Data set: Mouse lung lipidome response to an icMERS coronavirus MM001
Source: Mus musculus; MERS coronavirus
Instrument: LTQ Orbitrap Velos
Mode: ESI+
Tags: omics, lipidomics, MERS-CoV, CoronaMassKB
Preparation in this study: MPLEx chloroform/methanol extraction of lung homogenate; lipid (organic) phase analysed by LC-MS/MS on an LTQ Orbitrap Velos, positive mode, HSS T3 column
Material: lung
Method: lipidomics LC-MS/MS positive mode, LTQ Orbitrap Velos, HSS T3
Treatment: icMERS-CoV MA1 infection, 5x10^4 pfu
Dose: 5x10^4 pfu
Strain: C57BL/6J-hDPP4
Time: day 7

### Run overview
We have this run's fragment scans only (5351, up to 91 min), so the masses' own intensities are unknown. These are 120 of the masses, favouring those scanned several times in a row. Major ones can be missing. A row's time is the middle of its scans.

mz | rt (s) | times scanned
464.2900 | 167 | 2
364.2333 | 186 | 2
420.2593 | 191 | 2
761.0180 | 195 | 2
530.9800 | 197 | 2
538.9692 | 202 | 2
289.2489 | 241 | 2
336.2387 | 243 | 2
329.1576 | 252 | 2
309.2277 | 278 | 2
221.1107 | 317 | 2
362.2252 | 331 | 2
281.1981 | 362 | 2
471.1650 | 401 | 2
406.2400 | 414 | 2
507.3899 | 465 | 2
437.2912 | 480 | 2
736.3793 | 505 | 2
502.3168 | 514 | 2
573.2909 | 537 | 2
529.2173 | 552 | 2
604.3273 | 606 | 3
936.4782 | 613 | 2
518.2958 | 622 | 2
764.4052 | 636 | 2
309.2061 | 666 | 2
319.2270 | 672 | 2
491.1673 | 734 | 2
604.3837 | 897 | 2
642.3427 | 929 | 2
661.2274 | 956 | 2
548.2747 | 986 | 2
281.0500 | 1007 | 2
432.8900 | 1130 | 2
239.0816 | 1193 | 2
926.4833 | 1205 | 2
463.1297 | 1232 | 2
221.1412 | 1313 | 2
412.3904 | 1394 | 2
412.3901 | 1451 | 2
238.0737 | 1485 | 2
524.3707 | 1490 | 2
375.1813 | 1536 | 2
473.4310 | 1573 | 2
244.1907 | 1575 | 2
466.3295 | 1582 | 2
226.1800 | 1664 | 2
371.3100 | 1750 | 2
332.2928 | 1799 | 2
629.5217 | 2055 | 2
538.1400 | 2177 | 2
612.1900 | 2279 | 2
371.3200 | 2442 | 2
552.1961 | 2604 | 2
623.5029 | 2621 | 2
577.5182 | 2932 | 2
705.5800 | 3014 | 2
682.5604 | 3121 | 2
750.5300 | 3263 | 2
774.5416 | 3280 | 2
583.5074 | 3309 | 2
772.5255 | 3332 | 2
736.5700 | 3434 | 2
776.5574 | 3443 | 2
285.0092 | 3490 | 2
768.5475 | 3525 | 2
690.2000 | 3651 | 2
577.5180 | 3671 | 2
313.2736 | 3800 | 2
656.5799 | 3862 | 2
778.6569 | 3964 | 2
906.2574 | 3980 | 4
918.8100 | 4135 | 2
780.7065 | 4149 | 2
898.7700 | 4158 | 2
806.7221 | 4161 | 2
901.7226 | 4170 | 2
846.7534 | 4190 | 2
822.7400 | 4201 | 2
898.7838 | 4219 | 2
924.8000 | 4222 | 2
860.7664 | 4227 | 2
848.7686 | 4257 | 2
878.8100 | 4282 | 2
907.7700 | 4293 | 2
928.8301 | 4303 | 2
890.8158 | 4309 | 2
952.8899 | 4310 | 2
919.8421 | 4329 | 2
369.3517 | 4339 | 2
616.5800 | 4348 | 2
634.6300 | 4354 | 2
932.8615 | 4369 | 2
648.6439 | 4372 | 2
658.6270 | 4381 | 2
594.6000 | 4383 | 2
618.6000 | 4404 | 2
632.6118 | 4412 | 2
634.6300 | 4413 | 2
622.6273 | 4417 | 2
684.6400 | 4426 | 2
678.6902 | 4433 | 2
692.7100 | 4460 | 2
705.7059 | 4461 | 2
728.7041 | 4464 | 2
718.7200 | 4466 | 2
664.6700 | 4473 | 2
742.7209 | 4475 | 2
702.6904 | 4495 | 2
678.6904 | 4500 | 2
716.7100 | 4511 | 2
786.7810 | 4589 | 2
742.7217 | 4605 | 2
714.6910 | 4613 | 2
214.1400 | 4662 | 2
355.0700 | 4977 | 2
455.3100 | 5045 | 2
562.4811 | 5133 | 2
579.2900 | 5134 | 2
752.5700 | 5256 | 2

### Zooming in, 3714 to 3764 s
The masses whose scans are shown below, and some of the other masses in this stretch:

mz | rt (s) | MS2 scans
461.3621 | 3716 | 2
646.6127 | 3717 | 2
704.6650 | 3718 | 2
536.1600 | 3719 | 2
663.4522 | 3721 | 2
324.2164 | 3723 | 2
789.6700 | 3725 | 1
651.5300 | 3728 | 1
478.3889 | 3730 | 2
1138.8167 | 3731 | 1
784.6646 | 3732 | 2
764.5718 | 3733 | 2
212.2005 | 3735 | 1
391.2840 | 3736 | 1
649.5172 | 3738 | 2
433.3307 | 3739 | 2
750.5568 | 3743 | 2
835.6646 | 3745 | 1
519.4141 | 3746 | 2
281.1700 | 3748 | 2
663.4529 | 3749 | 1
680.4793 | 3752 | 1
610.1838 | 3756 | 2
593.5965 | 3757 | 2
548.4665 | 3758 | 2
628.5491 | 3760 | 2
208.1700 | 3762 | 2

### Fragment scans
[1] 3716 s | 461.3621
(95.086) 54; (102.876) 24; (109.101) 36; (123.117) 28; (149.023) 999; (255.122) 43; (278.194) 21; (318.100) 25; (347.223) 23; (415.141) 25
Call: Ion C29H49O4+, likely [M+H]+ of C29H48O4; structure open. Likely class: Benzene and substituted derivatives.
Chance of each structure for C29H48O4 [M+H]+:
  1-O-decyl 2-O-undecyl benzene-1,2-dicarboxylate, CCCCCCCCCCCOC(=O)c1ccccc1C(=O)OCCCCCCCCCC 0.19
  2-henicosoxycarbonylbenzoic acid, CCCCCCCCCCCCCCCCCCCCCOC(=O)c1ccccc1C(=O)O 0.07
  1-O-decyl 2-O-(9-methyldecyl) benzene-1,2-dicarboxylate, CCCCCCCCCCOC(=O)c1ccccc1C(=O)OCCCCCCCCC(C)C 0.03
  other 0.71

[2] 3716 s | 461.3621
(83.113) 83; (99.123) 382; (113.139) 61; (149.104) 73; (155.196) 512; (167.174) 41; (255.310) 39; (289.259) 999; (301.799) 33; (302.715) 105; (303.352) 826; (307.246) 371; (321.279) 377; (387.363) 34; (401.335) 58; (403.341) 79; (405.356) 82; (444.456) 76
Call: The ion is C29H49O4+. This scan alone may not settle the call. Much of the strong signal is not assigned to this ion.

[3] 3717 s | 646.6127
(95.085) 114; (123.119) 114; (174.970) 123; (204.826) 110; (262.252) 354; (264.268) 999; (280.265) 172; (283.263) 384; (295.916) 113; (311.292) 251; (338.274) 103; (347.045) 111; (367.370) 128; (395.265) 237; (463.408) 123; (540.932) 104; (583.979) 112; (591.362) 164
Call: Tentative composition C42H80NO3+.

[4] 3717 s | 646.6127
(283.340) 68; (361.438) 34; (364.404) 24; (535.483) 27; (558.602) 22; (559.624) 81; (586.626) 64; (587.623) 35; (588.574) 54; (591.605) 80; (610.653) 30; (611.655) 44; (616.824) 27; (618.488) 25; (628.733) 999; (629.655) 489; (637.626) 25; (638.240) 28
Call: Tentative composition C42H80NO3+. This scan alone may not settle the call. Much of the strong signal is not assigned to this ion.

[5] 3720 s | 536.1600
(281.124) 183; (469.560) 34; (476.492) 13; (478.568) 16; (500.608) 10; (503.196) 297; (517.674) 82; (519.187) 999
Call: Likely siloxane background ion. This scan alone may not settle the call.

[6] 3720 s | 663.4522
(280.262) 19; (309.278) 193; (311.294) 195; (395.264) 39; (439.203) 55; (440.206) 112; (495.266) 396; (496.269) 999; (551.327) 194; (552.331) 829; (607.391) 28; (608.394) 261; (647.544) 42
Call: The ion is C42H64O4P+.

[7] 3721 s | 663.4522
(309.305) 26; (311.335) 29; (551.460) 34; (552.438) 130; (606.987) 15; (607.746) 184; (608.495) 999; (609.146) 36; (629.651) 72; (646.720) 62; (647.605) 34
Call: The ion is C42H64O4P+. This scan alone may not settle the call. Much of the strong signal is not assigned to this ion.

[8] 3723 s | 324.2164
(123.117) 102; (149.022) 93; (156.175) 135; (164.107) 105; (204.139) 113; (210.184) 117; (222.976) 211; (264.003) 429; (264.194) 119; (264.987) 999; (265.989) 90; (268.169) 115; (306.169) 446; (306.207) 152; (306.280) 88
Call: Tentative composition C18H30NO4+. This scan alone may not settle the call.

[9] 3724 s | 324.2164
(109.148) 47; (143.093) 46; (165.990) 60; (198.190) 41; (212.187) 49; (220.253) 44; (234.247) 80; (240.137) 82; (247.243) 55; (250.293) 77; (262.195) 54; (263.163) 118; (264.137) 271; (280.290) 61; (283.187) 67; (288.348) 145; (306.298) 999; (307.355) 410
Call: Tentative composition C18H30NO4+.

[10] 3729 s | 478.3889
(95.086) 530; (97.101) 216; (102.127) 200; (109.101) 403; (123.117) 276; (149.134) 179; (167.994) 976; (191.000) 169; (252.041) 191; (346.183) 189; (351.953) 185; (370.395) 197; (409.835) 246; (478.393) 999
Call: Small ions: 123.117 C9H15+, 109.101 C8H13+, 102.127 C6H16N+, 97.101 C7H13+, 95.086 C7H11+.

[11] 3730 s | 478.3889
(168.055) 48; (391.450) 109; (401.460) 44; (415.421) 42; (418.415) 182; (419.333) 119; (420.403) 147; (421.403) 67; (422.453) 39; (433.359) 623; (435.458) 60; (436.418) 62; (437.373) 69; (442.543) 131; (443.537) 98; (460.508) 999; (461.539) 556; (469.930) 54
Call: Tentative composition C29H52NO4+.

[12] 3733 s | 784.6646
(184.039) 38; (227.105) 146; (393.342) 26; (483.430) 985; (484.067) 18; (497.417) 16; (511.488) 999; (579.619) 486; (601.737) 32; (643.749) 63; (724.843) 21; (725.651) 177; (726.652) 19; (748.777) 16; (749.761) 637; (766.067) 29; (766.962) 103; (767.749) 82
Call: Tentative composition C46H90NO8+. This scan alone may not settle the call.

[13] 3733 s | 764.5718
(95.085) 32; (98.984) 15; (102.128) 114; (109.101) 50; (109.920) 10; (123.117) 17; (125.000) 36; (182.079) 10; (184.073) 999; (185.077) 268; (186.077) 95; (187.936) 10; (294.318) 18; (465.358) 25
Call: Small ions: 109.101 C8H13+, 102.128 C6H16N+.

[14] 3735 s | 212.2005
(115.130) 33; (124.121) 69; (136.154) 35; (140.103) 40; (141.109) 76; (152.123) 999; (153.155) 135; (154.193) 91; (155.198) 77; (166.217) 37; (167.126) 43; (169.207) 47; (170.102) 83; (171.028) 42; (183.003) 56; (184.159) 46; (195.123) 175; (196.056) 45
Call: Tentative composition C13H26NO+. Much of the strong signal is not assigned to this ion.

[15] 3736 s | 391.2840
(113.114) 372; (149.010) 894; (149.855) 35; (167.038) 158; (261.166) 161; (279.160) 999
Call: Ion C24H39O4+, likely [M+H]+ of C24H38O4; structure open. Much of the strong signal is not assigned to this ion.

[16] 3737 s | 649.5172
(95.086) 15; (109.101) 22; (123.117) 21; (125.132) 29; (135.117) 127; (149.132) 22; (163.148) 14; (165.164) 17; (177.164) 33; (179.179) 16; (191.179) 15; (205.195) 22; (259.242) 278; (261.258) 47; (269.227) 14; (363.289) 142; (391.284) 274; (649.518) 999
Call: Candidate ion formulas, none certain: C43H69O4+, score 0.39. Small ions: 149.132 C11H17+, 135.117 C10H15+, 125.132 C9H17+, 123.117 C9H15+, 109.101 C8H13+.

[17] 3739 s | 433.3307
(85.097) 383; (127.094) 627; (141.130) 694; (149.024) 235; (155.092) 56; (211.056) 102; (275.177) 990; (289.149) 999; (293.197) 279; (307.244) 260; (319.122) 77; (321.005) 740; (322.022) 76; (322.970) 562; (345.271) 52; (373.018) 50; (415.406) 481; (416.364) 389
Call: Tentative composition C27H45O4+. Much of the strong signal is not assigned to this ion.

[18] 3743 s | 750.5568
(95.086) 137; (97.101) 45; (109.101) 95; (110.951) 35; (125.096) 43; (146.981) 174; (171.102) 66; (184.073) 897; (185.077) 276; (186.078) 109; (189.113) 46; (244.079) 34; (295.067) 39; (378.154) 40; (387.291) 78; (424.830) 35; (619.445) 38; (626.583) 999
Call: Small ions: 171.102 C9H15O3+, 109.101 C8H13+, 95.086 C7H11+.

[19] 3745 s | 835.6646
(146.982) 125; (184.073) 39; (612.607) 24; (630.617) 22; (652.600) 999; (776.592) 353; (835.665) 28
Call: [M+Na]+ of SM 42:2;O2, C47H93N2O6P.

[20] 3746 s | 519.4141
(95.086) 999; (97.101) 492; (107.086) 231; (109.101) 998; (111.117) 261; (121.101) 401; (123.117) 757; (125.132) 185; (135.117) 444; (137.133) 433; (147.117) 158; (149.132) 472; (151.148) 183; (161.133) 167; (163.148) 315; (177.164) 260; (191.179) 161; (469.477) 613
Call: Candidate ion formulas, none certain: C31H55N2O4+, score 0.52. Small ions: 149.132 C11H17+, 123.117 C9H15+, 109.101 C8H13+, 97.101 C7H13+, 95.086 C7H11+.

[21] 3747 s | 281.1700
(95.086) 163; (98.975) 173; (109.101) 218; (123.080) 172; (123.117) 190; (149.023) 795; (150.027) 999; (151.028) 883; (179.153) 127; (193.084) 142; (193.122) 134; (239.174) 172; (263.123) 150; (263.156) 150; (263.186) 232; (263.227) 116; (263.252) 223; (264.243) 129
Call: Small ions: 123.117 C9H15+, 109.101 C8H13+, 95.086 C7H11+.

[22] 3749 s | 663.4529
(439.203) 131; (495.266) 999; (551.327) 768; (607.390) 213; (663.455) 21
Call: [M+H]+ of C42H63O4P, probably Tris(2,4-di-tert-butylphenyl)phosphate, CC(C)(C)c1ccc(OP(=O)(Oc2ccc(C(C)(C)C)cc2C(C)(C)C)Oc2ccc(C(C)(C)C)cc2C(C)(C)C)c(C(C)(C)C)c1.
Chance of each structure for C42H63O4P [M+H]+:
  Tris(2,4-di-tert-butylphenyl)phosphate, CC(C)(C)c1ccc(OP(=O)(Oc2ccc(C(C)(C)C)cc2C(C)(C)C)Oc2ccc(C(C)(C)C)cc2C(C)(C)C)c(C(C)(C)C)c1 0.80
  tris(3,5-ditert-butylphenyl) phosphate, CC(C)(C)c1cc(OP(=O)(Oc2cc(C(C)(C)C)cc(C(C)(C)C)c2)Oc2cc(C(C)(C)C)cc(C(C)(C)C)c2)cc(C(C)(C)C)c1 0.04
  other 0.16

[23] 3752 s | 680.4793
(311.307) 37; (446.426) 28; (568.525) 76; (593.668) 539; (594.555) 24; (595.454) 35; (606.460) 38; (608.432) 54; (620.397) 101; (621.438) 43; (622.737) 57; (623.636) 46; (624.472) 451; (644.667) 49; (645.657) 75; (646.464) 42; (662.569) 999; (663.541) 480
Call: Tentative composition C42H67NO4P+. This ion alone may not settle the call. Much of the strong signal is not assigned to this ion.

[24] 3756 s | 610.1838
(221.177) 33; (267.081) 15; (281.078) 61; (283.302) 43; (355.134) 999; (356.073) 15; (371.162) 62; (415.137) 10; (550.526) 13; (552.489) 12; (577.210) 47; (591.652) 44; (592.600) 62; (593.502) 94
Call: Likely siloxane background ion. This scan alone may not settle the call.

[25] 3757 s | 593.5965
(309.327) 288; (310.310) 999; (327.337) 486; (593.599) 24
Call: Likely CCCCCCCCCCCCCCCCCC(=O)NCCNC(=O)CCCCCCCCCCCCCCCCC or a close isomer (C38H76N2O2, [M+H]+).

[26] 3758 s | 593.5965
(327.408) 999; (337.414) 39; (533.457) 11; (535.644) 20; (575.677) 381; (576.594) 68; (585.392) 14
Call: The ion is C38H77N2O2+. This scan alone may not settle the call.

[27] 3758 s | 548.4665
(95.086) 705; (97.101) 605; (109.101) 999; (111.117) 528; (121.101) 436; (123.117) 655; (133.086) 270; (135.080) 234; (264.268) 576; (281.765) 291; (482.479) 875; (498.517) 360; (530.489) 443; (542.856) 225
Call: Tentative composition C34H62NO4+.

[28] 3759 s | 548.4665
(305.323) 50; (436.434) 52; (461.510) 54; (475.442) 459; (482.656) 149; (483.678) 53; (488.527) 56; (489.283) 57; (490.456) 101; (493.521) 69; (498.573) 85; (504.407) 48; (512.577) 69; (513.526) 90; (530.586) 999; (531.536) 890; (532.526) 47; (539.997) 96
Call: Tentative composition C34H62NO4+. This scan alone may not settle the call.

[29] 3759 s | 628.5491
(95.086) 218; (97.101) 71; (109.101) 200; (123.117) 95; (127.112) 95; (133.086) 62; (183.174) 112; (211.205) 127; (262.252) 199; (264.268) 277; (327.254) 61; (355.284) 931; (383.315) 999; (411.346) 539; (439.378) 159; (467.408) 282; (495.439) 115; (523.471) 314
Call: Precursor ion composition C37H74NO6+; no structure assigned.

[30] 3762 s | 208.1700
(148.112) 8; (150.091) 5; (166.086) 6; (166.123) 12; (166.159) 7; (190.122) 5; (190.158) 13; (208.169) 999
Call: Formula C13H21NO ([M+H]+), rings plus double bonds: 4. No structure assigned.

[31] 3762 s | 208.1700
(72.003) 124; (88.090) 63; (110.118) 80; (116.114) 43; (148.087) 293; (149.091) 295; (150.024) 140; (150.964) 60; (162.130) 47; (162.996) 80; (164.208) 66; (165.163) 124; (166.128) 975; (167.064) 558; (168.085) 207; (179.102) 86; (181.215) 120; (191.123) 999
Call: Mass differences fit HNCO to 165.163. Small ions: 165.163 C12H21+.

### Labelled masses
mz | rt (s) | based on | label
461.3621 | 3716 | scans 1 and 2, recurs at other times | probably C29H48O4 [M+H]+ (perhaps background, or a peak's tail)
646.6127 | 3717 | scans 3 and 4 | tentatively C42H80NO3+
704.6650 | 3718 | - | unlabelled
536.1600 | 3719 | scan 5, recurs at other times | probably a siloxane background ion (perhaps background, or a peak's tail)
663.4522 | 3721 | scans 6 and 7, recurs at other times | probably C42H64O4P+ (perhaps background, or a peak's tail)
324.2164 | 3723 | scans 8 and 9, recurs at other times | tentatively C18H30NO4+ (perhaps background, or a peak's tail)
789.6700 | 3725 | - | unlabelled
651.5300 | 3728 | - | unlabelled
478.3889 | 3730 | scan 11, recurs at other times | tentatively C29H52NO4+ (perhaps background, or a peak's tail)
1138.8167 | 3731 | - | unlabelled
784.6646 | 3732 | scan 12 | tentatively C46H90NO8+
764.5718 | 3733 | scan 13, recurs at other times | unlabelled (perhaps background, or a peak's tail)
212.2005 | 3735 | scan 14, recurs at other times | tentatively C13H26NO+ (the spectrum may be mixed) (perhaps background, or a peak's tail)
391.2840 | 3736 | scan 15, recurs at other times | probably C24H38O4 [M+H]+ (the spectrum may be mixed) (perhaps background, or a peak's tail)
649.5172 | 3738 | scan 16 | unlabelled
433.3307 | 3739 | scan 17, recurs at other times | tentatively C27H45O4+ (the spectrum may be mixed) (perhaps background, or a peak's tail)
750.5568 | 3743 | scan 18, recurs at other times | unlabelled (perhaps background, or a peak's tail)
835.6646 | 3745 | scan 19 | SM 42:2;O2, C47H93N2O6P [M+Na]+
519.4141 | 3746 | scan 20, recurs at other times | unlabelled (perhaps background, or a peak's tail)
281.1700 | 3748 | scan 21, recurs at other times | unlabelled (perhaps background, or a peak's tail)
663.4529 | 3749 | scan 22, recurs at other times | likely Tris(2,4-di-tert-butylphenyl)phosphate, C42H63O4P [M+H]+, usually a lab contaminant (perhaps background, or a peak's tail)
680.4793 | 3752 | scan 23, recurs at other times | tentatively C42H67NO4P+ (the spectrum may be mixed) (perhaps background, or a peak's tail)
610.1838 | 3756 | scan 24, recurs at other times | probably a siloxane background ion (perhaps background, or a peak's tail)
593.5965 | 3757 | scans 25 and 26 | likely CCCCCCCCCCCCCCCCCC(=O)NCCNC(=O)CCCCCCCCCCCCCCCCC or an isomer, C38H76N2O2 [M+H]+, usually a lab contaminant
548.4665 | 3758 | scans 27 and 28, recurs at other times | tentatively C34H62NO4+ (perhaps background, or a peak's tail)
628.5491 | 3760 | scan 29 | C37H74NO6+
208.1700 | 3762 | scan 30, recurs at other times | probably C13H21NO [M+H]+ (perhaps background, or a peak's tail)